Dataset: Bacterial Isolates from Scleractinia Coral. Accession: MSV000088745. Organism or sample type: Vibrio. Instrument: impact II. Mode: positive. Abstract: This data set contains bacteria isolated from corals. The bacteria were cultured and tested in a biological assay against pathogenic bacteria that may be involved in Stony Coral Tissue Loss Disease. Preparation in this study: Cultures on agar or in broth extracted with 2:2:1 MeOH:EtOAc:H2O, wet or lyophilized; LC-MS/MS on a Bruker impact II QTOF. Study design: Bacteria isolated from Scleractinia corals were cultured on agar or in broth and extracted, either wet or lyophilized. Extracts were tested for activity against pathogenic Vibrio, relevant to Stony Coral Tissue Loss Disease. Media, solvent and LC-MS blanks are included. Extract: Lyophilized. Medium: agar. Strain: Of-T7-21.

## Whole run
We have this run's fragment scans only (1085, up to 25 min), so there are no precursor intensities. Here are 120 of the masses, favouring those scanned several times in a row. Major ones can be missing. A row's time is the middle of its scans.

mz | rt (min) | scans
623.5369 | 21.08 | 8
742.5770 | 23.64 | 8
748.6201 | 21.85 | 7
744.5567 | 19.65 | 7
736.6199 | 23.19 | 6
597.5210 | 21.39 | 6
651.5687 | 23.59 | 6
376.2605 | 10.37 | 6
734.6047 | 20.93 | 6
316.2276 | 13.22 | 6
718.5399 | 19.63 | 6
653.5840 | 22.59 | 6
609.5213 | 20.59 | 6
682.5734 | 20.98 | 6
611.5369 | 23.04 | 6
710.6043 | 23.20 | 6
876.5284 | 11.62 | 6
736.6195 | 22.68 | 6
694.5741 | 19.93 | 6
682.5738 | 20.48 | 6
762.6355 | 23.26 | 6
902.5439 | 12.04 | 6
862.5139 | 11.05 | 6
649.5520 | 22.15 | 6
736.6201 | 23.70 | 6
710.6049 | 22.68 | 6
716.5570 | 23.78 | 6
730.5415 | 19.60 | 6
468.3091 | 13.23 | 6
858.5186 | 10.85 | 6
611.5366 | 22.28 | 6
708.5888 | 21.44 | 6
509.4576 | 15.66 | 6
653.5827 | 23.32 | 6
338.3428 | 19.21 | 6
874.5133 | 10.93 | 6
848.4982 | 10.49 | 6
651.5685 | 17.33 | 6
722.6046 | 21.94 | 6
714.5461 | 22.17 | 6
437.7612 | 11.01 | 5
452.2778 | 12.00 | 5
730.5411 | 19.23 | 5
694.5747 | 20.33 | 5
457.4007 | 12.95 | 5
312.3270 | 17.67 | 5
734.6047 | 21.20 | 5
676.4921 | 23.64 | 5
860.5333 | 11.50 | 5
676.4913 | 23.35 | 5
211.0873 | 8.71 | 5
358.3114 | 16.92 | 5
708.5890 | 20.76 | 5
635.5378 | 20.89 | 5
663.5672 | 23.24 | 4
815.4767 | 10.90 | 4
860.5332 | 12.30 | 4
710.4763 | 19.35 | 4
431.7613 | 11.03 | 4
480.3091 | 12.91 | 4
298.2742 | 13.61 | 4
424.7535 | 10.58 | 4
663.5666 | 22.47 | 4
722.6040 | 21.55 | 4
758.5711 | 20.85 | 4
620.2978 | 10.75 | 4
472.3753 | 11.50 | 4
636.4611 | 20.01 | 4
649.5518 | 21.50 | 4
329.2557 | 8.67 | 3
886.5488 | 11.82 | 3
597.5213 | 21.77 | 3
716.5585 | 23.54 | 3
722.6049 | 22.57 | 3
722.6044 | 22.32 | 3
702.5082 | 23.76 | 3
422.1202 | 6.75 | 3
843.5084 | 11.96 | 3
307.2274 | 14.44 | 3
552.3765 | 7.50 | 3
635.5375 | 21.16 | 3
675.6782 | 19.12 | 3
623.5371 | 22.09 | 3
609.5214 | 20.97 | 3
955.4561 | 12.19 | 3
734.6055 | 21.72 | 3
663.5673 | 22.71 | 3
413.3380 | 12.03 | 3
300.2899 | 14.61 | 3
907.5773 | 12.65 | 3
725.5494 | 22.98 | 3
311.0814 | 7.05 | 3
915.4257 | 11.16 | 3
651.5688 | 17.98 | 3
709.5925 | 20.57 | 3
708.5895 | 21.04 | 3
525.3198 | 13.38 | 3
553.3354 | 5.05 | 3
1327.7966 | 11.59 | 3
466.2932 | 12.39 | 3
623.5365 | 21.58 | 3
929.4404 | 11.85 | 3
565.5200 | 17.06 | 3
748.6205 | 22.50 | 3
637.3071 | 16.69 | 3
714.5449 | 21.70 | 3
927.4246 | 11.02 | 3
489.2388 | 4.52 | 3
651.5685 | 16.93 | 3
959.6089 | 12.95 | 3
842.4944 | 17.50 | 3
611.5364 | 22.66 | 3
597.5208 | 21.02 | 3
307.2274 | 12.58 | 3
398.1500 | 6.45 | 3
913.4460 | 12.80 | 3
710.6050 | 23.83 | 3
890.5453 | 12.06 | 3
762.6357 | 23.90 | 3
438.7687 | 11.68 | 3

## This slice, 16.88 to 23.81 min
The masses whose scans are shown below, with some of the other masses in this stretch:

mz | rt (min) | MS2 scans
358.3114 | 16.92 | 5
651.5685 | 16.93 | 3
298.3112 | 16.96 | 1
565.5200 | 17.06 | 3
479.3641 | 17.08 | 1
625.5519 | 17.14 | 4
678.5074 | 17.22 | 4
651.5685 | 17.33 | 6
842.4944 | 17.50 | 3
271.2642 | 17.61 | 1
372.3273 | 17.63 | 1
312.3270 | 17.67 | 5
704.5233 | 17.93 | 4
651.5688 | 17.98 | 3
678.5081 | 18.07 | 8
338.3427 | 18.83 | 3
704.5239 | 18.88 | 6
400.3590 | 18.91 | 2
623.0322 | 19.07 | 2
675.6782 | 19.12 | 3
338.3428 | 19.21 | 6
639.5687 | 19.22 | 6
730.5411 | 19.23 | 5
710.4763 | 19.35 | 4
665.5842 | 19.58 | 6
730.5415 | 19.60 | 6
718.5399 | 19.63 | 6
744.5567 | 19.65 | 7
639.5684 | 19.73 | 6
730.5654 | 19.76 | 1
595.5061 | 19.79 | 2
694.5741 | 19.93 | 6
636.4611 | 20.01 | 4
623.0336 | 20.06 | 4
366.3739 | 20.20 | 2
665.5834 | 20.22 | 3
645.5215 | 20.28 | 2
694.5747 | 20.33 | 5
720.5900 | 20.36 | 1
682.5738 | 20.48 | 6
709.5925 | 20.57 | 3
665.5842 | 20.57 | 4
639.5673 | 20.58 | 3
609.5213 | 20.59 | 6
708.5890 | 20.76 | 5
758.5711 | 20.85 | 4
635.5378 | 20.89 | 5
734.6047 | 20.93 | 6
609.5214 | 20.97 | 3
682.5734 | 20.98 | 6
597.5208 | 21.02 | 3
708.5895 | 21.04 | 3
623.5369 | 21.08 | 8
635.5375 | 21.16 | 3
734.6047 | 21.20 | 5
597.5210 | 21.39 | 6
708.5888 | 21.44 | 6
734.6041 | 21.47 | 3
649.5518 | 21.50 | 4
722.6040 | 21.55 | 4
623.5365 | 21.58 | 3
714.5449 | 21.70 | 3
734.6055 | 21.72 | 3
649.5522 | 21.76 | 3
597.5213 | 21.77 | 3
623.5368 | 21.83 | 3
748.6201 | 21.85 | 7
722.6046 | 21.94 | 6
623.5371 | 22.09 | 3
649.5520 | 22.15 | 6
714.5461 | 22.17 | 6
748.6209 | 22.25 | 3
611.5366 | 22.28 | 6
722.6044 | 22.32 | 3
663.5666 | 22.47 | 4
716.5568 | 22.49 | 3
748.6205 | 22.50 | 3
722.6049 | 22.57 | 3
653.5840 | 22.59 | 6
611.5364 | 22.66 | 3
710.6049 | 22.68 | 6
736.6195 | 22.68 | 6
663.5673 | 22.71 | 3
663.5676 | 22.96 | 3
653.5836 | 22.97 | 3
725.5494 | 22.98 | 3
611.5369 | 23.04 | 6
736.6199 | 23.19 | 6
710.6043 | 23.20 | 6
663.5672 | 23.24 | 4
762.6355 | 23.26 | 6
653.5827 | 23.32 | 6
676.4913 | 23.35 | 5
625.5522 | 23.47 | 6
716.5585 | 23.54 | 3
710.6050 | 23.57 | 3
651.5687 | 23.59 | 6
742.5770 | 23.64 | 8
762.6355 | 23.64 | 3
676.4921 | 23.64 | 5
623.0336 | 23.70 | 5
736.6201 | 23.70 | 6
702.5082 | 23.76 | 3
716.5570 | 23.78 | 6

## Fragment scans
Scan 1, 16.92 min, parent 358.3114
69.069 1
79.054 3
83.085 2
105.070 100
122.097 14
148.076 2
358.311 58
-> Ion C24H40NO+, likely [M+H]+ of C24H39NO; structure open. (p = 0.97).
Peak assignments: 105.070 = C8H9+; 122.097 = C8H12N+; 358.311 = precursor

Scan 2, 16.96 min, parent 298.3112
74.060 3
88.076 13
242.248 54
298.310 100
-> Ion C19H40NO+, likely [M+H]+ of C19H39NO; structure open. (p = 0.88).
Peak assignments: 74.060 = C3H8NO+; 88.076 = C4H10NO+; 242.248 = C15H32NO+ loss of C4H8; 298.310 = precursor

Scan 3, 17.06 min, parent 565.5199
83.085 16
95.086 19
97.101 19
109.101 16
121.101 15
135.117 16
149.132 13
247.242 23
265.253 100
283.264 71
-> Composition C36H69O4+; not identified further. (p = 1.00).
Peak assignments: 83.085 = C6H11+; 95.086 = C7H11+; 97.101 = C7H13+; 109.101 = C8H13+; 121.101 = C9H13+; 135.117 = C10H15+; 149.132 = C11H17+; 247.242 = C18H31+; 265.253 = C18H33O+

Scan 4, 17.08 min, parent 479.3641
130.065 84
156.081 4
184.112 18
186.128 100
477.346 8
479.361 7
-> C31H47N2O2+ fits the precursor's mass; [M+H]+ of C31H46N2O2. Structure not assigned.
Peak assignments: 130.065 = C9H8N+; 184.112 = C13H14N+; 186.128 = C13H16N+; 479.361 = precursor

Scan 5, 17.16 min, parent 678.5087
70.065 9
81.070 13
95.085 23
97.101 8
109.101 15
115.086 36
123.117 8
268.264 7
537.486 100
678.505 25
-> [M+H]+ of PE 31:0, C36H72NO8P (rule-based lipid annotation). Only the total of carbons and double bonds is known.
Peak assignments: 70.065 = C4H8N+; 81.070 = C6H9+; 95.085 = C7H11+; 97.101 = C7H13+; 109.101 = C8H13+; 123.117 = C9H15+; 268.264 = C17H34NO+; 537.486 = C34H65O4+; 678.505 = precursor

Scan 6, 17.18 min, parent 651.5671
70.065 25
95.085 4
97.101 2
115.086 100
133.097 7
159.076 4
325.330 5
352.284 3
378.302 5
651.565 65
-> Tentatively CCCCCCCCC=CCCCCCCCCCCCC(=O)OC(CCCCC)CCCCCC(=O)NC(CCCN)C(=O)O or a related isomer (C39H74N2O5, [M+H]+). (p = 0.53). Likely class: Carboxylic acids and derivatives.
Peak assignments: 70.065 = C4H8N+; 95.085 = C7H11+; 115.086 = C5H11N2O+; 133.097 = C5H13N2O2+; 159.076 = C6H11N2O3+; 651.565 = precursor

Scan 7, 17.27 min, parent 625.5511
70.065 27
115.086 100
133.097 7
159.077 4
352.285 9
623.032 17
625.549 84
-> Ion C37H73N2O5+, likely [M+H]+ of C37H72N2O5; structure open. (p = 0.99).
Candidates for C37H72N2O5 [M+H]+, with the chance of each: CCCCCCCCCCCCCCCC(=O)OC(CCCCCCCCCCCCC)CC(=O)NC(CCCN)C(=O)O (20%); CCCCCCCCCCCCCCCC(=O)OC(CCCCCCCC)CCCCCCC(=O)NC(CCCN)C(=O)O (5%); something else (75%)
Peak assignments: 70.065 = C4H8N+; 115.086 = C5H11N2O+; 133.097 = C5H13N2O2+; 352.285 = C21H38NO3+; 625.549 = precursor

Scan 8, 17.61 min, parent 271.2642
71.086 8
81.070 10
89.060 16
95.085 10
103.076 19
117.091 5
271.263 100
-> Ion C17H35O2+, likely [M+H]+ of C17H34O2; structure open. (p = 0.98). Likely class: Fatty Acyls.
Candidates for C17H34O2 [M+H]+, with the chance of each: FA 17:0, CCCCCCCCCCCCCCCCC(=O)O (21%); Ethyl pentadecanoate, CCCCCCCCCCCCCCC(=O)OCC (8%); something else (71%)
Peak assignments: 71.086 = C5H11+; 81.070 = C6H9+; 95.085 = C7H11+; 103.076 = C5H11O2+; 117.091 = C6H13O2+; 271.263 = precursor

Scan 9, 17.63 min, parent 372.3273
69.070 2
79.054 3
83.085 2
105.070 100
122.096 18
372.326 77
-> Ion C25H42NO+, likely [M+H]+ of C25H41NO; structure open. (p = 0.97).
Peak assignments: 105.070 = C8H9+; 122.096 = C8H12N+; 372.326 = precursor

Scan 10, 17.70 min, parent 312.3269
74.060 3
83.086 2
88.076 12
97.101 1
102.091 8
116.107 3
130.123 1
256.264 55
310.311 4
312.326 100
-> Ion C20H42NO+, likely [M+H]+ of C20H41NO; structure open. (p = 0.97).
Candidates for C20H41NO [M+H]+, with the chance of each: Palmitamide, N-isobutyl-, CCCCCCCCCCCCCCCC(=O)NCC(C)C (9%); N-butylhexadecanamide, CCCCCCCCCCCCCCCC(=O)NCCCC (8%); something else (83%)
Peak assignments: 74.060 = C3H8NO+; 88.076 = C4H10NO+; 102.091 = C5H12NO+; 116.107 = C6H14NO+; 256.264 = C16H34NO+ loss of C4H8; 312.326 = precursor

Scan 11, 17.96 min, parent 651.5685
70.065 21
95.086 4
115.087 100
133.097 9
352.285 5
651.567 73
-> Tentatively CCCCCCCCC=CCCCCCCCC(=O)OC(CCCCCCCC)CCCCCCC(=O)NC(CCCN)C(=O)O or a related isomer (C39H74N2O5, [M+H]+). (p = 0.51).
Candidates for C39H74N2O5 [M+H]+, with the chance of each: CCCCCCC=CCCCCCCCC(=O)OC(CCCCCCCCC)CCCCCCCC(=O)NC(CCCN)C(=O)O (7%); CCCCCCCCC=CCCCCCCCC(=O)OC(CCCCCCCC)CCCCCCC(=O)NC(CCCN)C(=O)O (7%); something else (86%)
Peak assignments: 70.065 = C4H8N+; 115.087 = C5H11N2O+; 133.097 = C5H13N2O2+; 352.285 = C21H38NO3+; 651.567 = precursor

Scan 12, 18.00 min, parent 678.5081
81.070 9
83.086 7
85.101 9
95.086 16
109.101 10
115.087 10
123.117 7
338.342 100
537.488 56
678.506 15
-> [M+H]+ of PE 31:0, C36H72NO8P (rule-based lipid annotation).
Peak assignments: 81.070 = C6H9+; 83.086 = C6H11+; 85.101 = C6H13+; 95.086 = C7H11+; 109.101 = C8H13+; 123.117 = C9H15+; 338.342 = C22H44NO+; 537.488 = C34H65O4+; 678.506 = precursor

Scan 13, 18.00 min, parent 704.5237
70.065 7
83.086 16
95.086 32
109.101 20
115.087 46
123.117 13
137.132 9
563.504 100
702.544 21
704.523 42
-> Lipid: PE 33:1 (C38H74NO8P, [M+H]+). Only the total of carbons and double bonds is known.
Peak assignments: 70.065 = C4H8N+; 83.086 = C6H11+; 95.086 = C7H11+; 109.101 = C8H13+; 123.117 = C9H15+; 137.132 = C10H17+; 563.504 = C36H67O4+; 704.523 = precursor

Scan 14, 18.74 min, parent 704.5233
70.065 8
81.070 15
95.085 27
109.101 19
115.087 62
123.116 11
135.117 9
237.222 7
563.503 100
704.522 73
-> PE 33:1, C38H74NO8P, [M+H]+; phosphatidylethanolamine by its class-specific fragments. Sum composition; the individual chains are not resolved.
Peak assignments: 70.065 = C4H8N+; 81.070 = C6H9+; 95.085 = C7H11+; 109.101 = C8H13+; 123.116 = C9H15+; 135.117 = C10H15+; 237.222 = C16H29O+; 563.503 = C36H67O4+; 704.522 = precursor

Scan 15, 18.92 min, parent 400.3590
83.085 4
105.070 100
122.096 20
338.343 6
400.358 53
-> Ion C27H46NO+, likely [M+H]+ of C27H45NO; structure open. (p = 0.95).
Peak assignments: 105.070 = C8H9+; 122.096 = C8H12N+; 400.358 = precursor

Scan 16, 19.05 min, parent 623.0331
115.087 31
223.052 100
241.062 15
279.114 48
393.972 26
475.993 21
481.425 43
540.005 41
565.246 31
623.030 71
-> No annotation.

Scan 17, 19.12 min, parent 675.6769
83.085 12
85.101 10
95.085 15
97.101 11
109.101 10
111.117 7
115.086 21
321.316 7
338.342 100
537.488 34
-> Composition C44H87N2O2+; not identified further. (p = 0.97).
Peak assignments: 83.085 = C6H11+; 85.101 = C6H13+; 95.085 = C7H11+; 97.101 = C7H13+; 109.101 = C8H13+; 111.117 = C8H15+; 115.086 = C5H11N2O+; 321.316 = C22H41O+; 338.342 = C22H44NO+

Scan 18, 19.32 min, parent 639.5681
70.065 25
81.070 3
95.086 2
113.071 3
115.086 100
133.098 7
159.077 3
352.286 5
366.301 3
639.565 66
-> Ion C38H75N2O5+, likely [M+H]+ of C38H74N2O5; structure open. (p = 0.98).
Candidates for C38H74N2O5 [M+H]+, with the chance of each: CCCCCCCCCCCCCCCCC(=O)OC(CCCCCCCCCCCCC)CC(=O)NC(CCCN)C(=O)O (in silico) (8%); CCCCCCCCCCCCCCCCC(=O)OC(CCCCCCCC)CCCCCCC(=O)NC(CCCN)C(=O)O (3%); CC(C)CCCCCCCCCCCCCC(=O)OC(CCCCCCCCCCC(C)C)CC(=O)NC(CCCN)C(=O)O (in silico) (3%); something else (86%)
Peak assignments: 70.065 = C4H8N+; 115.086 = C5H11N2O+; 133.098 = C5H13N2O2+; 639.565 = precursor

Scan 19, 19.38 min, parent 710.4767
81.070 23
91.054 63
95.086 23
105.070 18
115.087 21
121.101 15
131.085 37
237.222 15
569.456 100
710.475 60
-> PE 34:5, C39H68NO8P, [M+H]+; phosphatidylethanolamine by its class-specific fragments. Only the total of carbons and double bonds is known.
Peak assignments: 81.070 = C6H9+; 91.054 = C7H7+; 95.086 = C7H11+; 105.070 = C8H9+; 121.101 = C9H13+; 131.085 = C10H11+; 569.456 = C37H61O4+; 710.475 = precursor

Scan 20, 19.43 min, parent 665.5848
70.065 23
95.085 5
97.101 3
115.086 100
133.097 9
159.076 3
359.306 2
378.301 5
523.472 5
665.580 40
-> Tentatively CCCCCCCCCC=CCCCCCCCCCC(=O)OC(CCCCCC)CCCCCCC(=O)NC(CCCN)C(=O)O or a related isomer (C40H76N2O5, [M+H]+). (p = 0.53).
Peak assignments: 70.065 = C4H8N+; 95.085 = C7H11+; 115.086 = C5H11N2O+; 133.097 = C5H13N2O2+; 378.301 = C23H40NO3+; 523.472 = C33H63O4+; 665.580 = precursor

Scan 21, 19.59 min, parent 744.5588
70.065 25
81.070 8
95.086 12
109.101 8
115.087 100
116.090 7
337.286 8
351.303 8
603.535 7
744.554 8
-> Ion formula probably C47H71N5NaO+. This scan alone may not settle the call. (p = 0.59).
Peak assignments: 70.065 = C4H8N+; 81.070 = C6H9+; 95.086 = C7H11+; 109.101 = C8H13+; 115.087 = C5H11N2O+; 744.554 = precursor

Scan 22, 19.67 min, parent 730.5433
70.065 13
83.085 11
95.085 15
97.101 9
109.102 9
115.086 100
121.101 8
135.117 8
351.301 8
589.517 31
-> Small ions: 135.117 C10H15+, 121.101 C9H13+, 115.086 C5H11N2O+, 109.102 C8H13+, 97.101 C7H13+, 95.085 C7H11+, 83.085 C6H11+, 70.065 C4H8N+.

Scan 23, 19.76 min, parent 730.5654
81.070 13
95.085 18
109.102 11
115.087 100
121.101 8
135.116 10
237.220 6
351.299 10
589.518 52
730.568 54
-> Small ions: 121.101 C9H13+, 115.087 C5H11N2O+, 109.102 C8H13+, 95.085 C7H11+, 81.070 C6H9+.

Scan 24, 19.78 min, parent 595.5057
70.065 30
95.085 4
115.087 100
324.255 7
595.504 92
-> Ion C35H67N2O5+, likely [M+H]+ of C35H66N2O5; structure open. (p = 0.99). Likely class: Carboxylic acids and derivatives.
Peak assignments: 70.065 = C4H8N+; 115.087 = C5H11N2O+; 595.504 = precursor

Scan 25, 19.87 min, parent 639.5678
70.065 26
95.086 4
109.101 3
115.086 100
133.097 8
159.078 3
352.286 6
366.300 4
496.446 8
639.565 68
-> Ion C38H75N2O5+, likely [M+H]+ of C38H74N2O5; structure open. (p = 0.97).
Candidates for C38H74N2O5 [M+H]+, with the chance of each: CCCCCCCCCCCCCCCCC(=O)OC(CCCCCCCCCCCCC)CC(=O)NC(CCCN)C(=O)O (in silico) (8%); CCCCCCCCCCCCCCCCC(=O)OC(CCCCCCCC)CCCCCCC(=O)NC(CCCN)C(=O)O (3%); CC(C)CCCCCCCCCCCCCC(=O)OC(CCCCCCCCCCC(C)C)CC(=O)NC(CCCN)C(=O)O (in silico) (3%); something else (86%)
Peak assignments: 70.065 = C4H8N+; 115.086 = C5H11N2O+; 133.097 = C5H13N2O2+; 366.300 = C22H40NO3+; 639.565 = precursor

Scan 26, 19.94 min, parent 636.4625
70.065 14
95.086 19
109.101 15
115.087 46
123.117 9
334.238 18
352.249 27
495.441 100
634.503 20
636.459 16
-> Lipid: PE 28:0 (C33H66NO8P, [M+H]+). Sum composition; the individual chains are not resolved.
Peak assignments: 70.065 = C4H8N+; 95.086 = C7H11+; 109.101 = C8H13+; 123.117 = C9H15+; 334.238 = C20H32NO3+; 495.441 = C31H59O4+; 636.459 = precursor

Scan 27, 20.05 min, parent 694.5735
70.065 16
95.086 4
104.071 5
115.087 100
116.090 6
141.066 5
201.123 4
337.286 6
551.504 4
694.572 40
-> Small ions: 115.087 C5H11N2O+, 70.065 C4H8N+. Ranked ion formulas (unconfirmed): C40H76N3O6+ 0.27.

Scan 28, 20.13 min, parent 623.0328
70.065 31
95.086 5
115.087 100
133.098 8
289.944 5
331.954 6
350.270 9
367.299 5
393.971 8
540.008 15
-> Small ions: 115.087 C5H11N2O+, 70.065 C4H8N+.

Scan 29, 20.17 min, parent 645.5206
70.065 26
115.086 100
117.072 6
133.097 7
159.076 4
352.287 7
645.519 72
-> Tentatively CCC=CCC=CCC=CCC=CCCCCC(=O)OC(CCCCCCCC)CCCCCCC(=O)NC(CCCN)C(=O)O or a related isomer (C39H68N2O5, [M+H]+). (p = 0.53).
Candidates for C39H68N2O5 [M+H]+, with the chance of each: CCC=CCC=CCC=CCC=CCCCCC(=O)OC(CCCCCCCC)CCCCCCC(=O)NC(CCCN)C(=O)O (34%); CCC=CCC=CCC=CCC=CCCCCCCC(=O)OC(CCCCCC)CCCCCCC(=O)NC(CCCN)C(=O)O (4%); CCC=CCC=CCC=CCC=CCCC(=O)OC(CCCCCCCCC)CCCCCCCC(=O)NC(CCCN)C(=O)O (4%); something else (58%)
Peak assignments: 70.065 = C4H8N+; 115.086 = C5H11N2O+; 133.097 = C5H13N2O2+; 159.076 = C6H11N2O3+; 645.519 = precursor

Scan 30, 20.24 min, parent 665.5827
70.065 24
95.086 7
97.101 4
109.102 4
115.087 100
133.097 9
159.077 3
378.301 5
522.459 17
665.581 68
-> Tentatively CCCCCCCCCC=CCCCCCCCCCC(=O)OC(CCCCCC)CCCCCCC(=O)NC(CCCN)C(=O)O or a related isomer (C40H76N2O5, [M+H]+). (p = 0.53).
Peak assignments: 70.065 = C4H8N+; 95.086 = C7H11+; 97.101 = C7H13+; 115.087 = C5H11N2O+; 133.097 = C5H13N2O2+; 378.301 = C23H40NO3+; 665.581 = precursor

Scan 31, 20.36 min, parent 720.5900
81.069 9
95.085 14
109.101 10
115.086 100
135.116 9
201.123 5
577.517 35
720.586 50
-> Small ions: 115.086 C5H11N2O+, 109.101 C8H13+, 81.069 C6H9+. Ranked ion formulas (unconfirmed): C42H78N3O6+ 0.09.

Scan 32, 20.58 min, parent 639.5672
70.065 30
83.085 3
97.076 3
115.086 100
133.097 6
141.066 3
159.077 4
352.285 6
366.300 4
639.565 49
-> Ion C38H75N2O5+, likely [M+H]+ of C38H74N2O5; structure open. (p = 0.97).
Candidates for C38H74N2O5 [M+H]+, with the chance of each: CCCCCCCCCCCCCCCCC(=O)OC(CCCCCCCCCCCCC)CC(=O)NC(CCCN)C(=O)O (in silico) (8%); CCCCCCCCCCCCCCCCC(=O)OC(CCCCCCCC)CCCCCCC(=O)NC(CCCN)C(=O)O (3%); CC(C)CCCCCCCCCCCCCC(=O)OC(CCCCCCCCCCC(C)C)CC(=O)NC(CCCN)C(=O)O (in silico) (3%); something else (86%)
Peak assignments: 70.065 = C4H8N+; 115.086 = C5H11N2O+; 133.097 = C5H13N2O2+; 352.285 = C21H38NO3+; 639.565 = precursor

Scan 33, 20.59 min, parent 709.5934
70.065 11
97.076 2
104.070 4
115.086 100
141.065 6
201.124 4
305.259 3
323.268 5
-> Small ions: 141.065 C6H9N2O2+, 115.086 C5H11N2O+, 70.065 C4H8N+.

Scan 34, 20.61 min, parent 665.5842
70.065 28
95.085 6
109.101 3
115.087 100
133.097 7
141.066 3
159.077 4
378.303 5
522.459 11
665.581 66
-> Tentatively CCCCCCCCCC=CCCCCCCCCCC(=O)OC(CCCCCC)CCCCCCC(=O)NC(CCCN)C(=O)O or a related isomer (C40H76N2O5, [M+H]+). (p = 0.53).
Peak assignments: 70.065 = C4H8N+; 95.085 = C7H11+; 115.087 = C5H11N2O+; 133.097 = C5H13N2O2+; 159.077 = C6H11N2O3+; 665.581 = precursor

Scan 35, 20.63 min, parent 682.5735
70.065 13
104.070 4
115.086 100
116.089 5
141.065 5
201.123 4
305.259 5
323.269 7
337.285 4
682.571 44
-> Small ions: 141.065 C6H9N2O2+, 115.086 C5H11N2O+, 70.065 C4H8N+. Ranked ion formulas (unconfirmed): C39H76N3O6+ 0.38.

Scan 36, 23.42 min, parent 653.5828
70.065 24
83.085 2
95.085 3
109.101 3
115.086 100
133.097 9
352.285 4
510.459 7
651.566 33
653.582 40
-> Ion C39H77N2O5+, likely [M+H]+ of C39H76N2O5; structure open. (p = 0.97).
Candidates for C39H76N2O5 [M+H]+, with the chance of each: CCCCCCCCCCCCCCCCC(=O)OC(CCCCCCCCCCCCCC)CC(=O)NC(CCCN)C(=O)O (15%); CC(C)CCCCCCCCCCCCCC(=O)OC(CCCCCCCCCCCC(C)C)CC(=O)NC(CCCN)C(=O)O (in silico) (6%); CCCCCCCCCCCCCCCCC(=O)OC(CCCCCCCC)CCCCCCCC(=O)NC(CCCN)C(=O)O (3%); something else (76%)
Peak assignments: 70.065 = C4H8N+; 115.086 = C5H11N2O+; 133.097 = C5H13N2O2+; 653.582 = precursor

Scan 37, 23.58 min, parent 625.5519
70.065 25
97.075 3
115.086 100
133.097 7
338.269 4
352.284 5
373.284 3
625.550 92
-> Ion C37H73N2O5+, likely [M+H]+ of C37H72N2O5; structure open. (p = 0.97).
Candidates for C37H72N2O5 [M+H]+, with the chance of each: CCCCCCCCCCCCCCCC(=O)OC(CCCCCCCCCCCCC)CC(=O)NC(CCCN)C(=O)O (20%); CCCCCCCCCCCCCCCC(=O)OC(CCCCCCCC)CCCCCCC(=O)NC(CCCN)C(=O)O (5%); something else (75%)
Peak assignments: 70.065 = C4H8N+; 115.086 = C5H11N2O+; 133.097 = C5H13N2O2+; 352.284 = C21H38NO3+; 625.550 = precursor

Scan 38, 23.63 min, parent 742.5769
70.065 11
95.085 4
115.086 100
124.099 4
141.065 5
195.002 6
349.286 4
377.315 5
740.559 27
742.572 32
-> Ion formula probably C44H81KNO5+. This ion alone may not settle the call. Much of the strong signal is not assigned to this ion.

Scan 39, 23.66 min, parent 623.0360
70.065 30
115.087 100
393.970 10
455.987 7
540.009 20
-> Small ions: 115.087 C5H11N2O+, 70.065 C4H8N+.

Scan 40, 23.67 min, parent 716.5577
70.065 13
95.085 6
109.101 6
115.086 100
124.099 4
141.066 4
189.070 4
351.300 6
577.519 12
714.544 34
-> Small ions: 115.086 C5H11N2O+, 109.101 C8H13+, 95.085 C7H11+, 70.065 C4H8N+.

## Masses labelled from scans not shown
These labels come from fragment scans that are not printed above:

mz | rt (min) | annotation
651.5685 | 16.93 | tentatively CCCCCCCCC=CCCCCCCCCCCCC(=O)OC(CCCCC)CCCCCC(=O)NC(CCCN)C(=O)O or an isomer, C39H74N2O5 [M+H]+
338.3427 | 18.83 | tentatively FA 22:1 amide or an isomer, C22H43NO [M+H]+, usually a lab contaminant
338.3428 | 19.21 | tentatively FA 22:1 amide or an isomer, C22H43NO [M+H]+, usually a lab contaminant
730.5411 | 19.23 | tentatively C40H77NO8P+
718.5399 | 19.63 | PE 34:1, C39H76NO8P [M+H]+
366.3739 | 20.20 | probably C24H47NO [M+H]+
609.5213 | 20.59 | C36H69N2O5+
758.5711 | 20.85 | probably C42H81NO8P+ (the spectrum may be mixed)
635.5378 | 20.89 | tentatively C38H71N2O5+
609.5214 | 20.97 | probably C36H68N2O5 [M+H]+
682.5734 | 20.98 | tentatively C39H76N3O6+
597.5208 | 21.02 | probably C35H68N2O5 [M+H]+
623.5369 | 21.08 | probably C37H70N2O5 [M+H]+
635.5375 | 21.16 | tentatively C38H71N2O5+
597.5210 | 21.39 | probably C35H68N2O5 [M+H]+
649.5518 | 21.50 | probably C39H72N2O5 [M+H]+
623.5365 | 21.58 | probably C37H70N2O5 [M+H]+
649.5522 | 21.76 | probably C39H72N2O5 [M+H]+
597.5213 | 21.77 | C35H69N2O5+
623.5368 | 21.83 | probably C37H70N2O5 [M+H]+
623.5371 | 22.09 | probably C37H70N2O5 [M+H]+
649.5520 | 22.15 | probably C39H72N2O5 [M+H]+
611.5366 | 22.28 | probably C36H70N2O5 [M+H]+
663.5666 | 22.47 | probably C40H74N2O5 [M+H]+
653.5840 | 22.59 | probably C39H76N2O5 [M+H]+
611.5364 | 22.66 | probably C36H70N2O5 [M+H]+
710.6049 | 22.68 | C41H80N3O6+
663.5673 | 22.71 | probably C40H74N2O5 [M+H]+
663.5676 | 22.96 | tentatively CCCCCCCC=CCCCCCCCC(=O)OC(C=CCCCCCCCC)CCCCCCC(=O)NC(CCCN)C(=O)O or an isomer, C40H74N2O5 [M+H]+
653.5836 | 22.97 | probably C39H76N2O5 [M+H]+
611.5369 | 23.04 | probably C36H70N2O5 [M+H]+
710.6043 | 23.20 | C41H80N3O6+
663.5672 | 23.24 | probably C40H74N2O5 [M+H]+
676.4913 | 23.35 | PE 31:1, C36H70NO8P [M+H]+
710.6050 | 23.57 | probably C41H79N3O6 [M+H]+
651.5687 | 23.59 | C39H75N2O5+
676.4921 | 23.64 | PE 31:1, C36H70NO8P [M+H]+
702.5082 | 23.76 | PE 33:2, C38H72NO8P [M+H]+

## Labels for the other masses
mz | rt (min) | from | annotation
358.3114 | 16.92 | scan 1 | probably C24H39NO [M+H]+
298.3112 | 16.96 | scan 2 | probably C19H39NO [M+H]+
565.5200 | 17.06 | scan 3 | C36H69O4+
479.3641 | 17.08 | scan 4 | probably C31H46N2O2 [M+H]+
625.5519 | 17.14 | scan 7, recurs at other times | probably C37H72N2O5 [M+H]+ (perhaps background, or a peak's tail)
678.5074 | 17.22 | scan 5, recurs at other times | PE 31:0, C36H72NO8P [M+H]+ (perhaps background, or a peak's tail)
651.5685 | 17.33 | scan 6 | tentatively CCCCCCCCC=CCCCCCCCCCCCC(=O)OC(CCCCC)CCCCCC(=O)NC(CCCN)C(=O)O or an isomer, C39H74N2O5 [M+H]+
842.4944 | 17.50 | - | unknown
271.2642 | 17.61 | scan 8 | probably C17H34O2 [M+H]+
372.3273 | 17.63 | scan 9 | probably C25H41NO [M+H]+
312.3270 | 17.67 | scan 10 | probably C20H41NO [M+H]+
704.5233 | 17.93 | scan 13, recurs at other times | PE 33:1, C38H74NO8P [M+H]+ (perhaps background, or a peak's tail)
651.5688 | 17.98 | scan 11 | tentatively CCCCCCCCC=CCCCCCCCC(=O)OC(CCCCCCCC)CCCCCCC(=O)NC(CCCN)C(=O)O or an isomer, C39H74N2O5 [M+H]+
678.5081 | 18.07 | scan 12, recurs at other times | PE 31:0, C36H72NO8P [M+H]+ (perhaps background, or a peak's tail)
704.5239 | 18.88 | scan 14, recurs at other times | PE 33:1, C38H74NO8P [M+H]+ (perhaps background, or a peak's tail)
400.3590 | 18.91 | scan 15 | probably C27H45NO [M+H]+
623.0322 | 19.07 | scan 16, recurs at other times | unknown (perhaps background, or a peak's tail)
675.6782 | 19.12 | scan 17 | C44H87N2O2+
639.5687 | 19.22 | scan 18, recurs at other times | probably C38H74N2O5 [M+H]+ (perhaps background, or a peak's tail)
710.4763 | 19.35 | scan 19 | PE 34:5, C39H68NO8P [M+H]+
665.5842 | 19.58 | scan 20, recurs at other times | tentatively CCCCCCCCCC=CCCCCCCCCCC(=O)OC(CCCCCC)CCCCCCC(=O)NC(CCCN)C(=O)O or an isomer, C40H76N2O5 [M+H]+ (perhaps background, or a peak's tail)
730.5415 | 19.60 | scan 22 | unknown
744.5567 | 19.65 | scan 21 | tentatively C47H71N5NaO+
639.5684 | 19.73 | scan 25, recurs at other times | probably C38H74N2O5 [M+H]+ (perhaps background, or a peak's tail)
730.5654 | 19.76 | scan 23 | unknown
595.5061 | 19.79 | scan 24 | probably C35H66N2O5 [M+H]+
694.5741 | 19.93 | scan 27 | unknown
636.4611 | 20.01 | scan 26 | PE 28:0, C33H66NO8P [M+H]+
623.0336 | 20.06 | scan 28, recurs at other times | unknown (perhaps background, or a peak's tail)
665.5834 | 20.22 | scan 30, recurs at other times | tentatively CCCCCCCCCC=CCCCCCCCCCC(=O)OC(CCCCCC)CCCCCCC(=O)NC(CCCN)C(=O)O or an isomer, C40H76N2O5 [M+H]+ (perhaps background, or a peak's tail)
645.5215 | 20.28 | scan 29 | tentatively CCC=CCC=CCC=CCC=CCCCCC(=O)OC(CCCCCCCC)CCCCCCC(=O)NC(CCCN)C(=O)O or an isomer, C39H68N2O5 [M+H]+
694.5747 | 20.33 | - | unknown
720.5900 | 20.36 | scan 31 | unknown
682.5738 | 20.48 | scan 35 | unknown
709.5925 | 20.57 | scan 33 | unknown
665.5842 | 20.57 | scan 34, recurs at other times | tentatively CCCCCCCCCC=CCCCCCCCCCC(=O)OC(CCCCCC)CCCCCCC(=O)NC(CCCN)C(=O)O or an isomer, C40H76N2O5 [M+H]+ (perhaps background, or a peak's tail)
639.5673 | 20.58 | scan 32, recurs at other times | probably C38H74N2O5 [M+H]+ (perhaps background, or a peak's tail)
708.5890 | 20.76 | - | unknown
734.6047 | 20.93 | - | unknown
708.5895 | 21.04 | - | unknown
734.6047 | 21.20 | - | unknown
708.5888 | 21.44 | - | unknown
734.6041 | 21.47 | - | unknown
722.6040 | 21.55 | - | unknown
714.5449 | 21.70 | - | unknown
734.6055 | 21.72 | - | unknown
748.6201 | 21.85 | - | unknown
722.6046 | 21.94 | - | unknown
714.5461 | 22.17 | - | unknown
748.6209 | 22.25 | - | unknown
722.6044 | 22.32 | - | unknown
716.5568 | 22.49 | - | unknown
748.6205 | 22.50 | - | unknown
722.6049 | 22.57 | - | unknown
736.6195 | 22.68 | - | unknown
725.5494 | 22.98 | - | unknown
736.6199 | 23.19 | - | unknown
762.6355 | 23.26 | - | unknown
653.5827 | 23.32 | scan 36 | probably C39H76N2O5 [M+H]+
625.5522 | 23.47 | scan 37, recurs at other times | probably C37H72N2O5 [M+H]+ (perhaps background, or a peak's tail)
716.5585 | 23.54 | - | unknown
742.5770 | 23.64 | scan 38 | tentatively C44H81KNO5+ (the spectrum may be mixed)
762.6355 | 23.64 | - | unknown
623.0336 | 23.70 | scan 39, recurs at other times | unknown (perhaps background, or a peak's tail)
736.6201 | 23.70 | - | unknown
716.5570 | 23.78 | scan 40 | unknown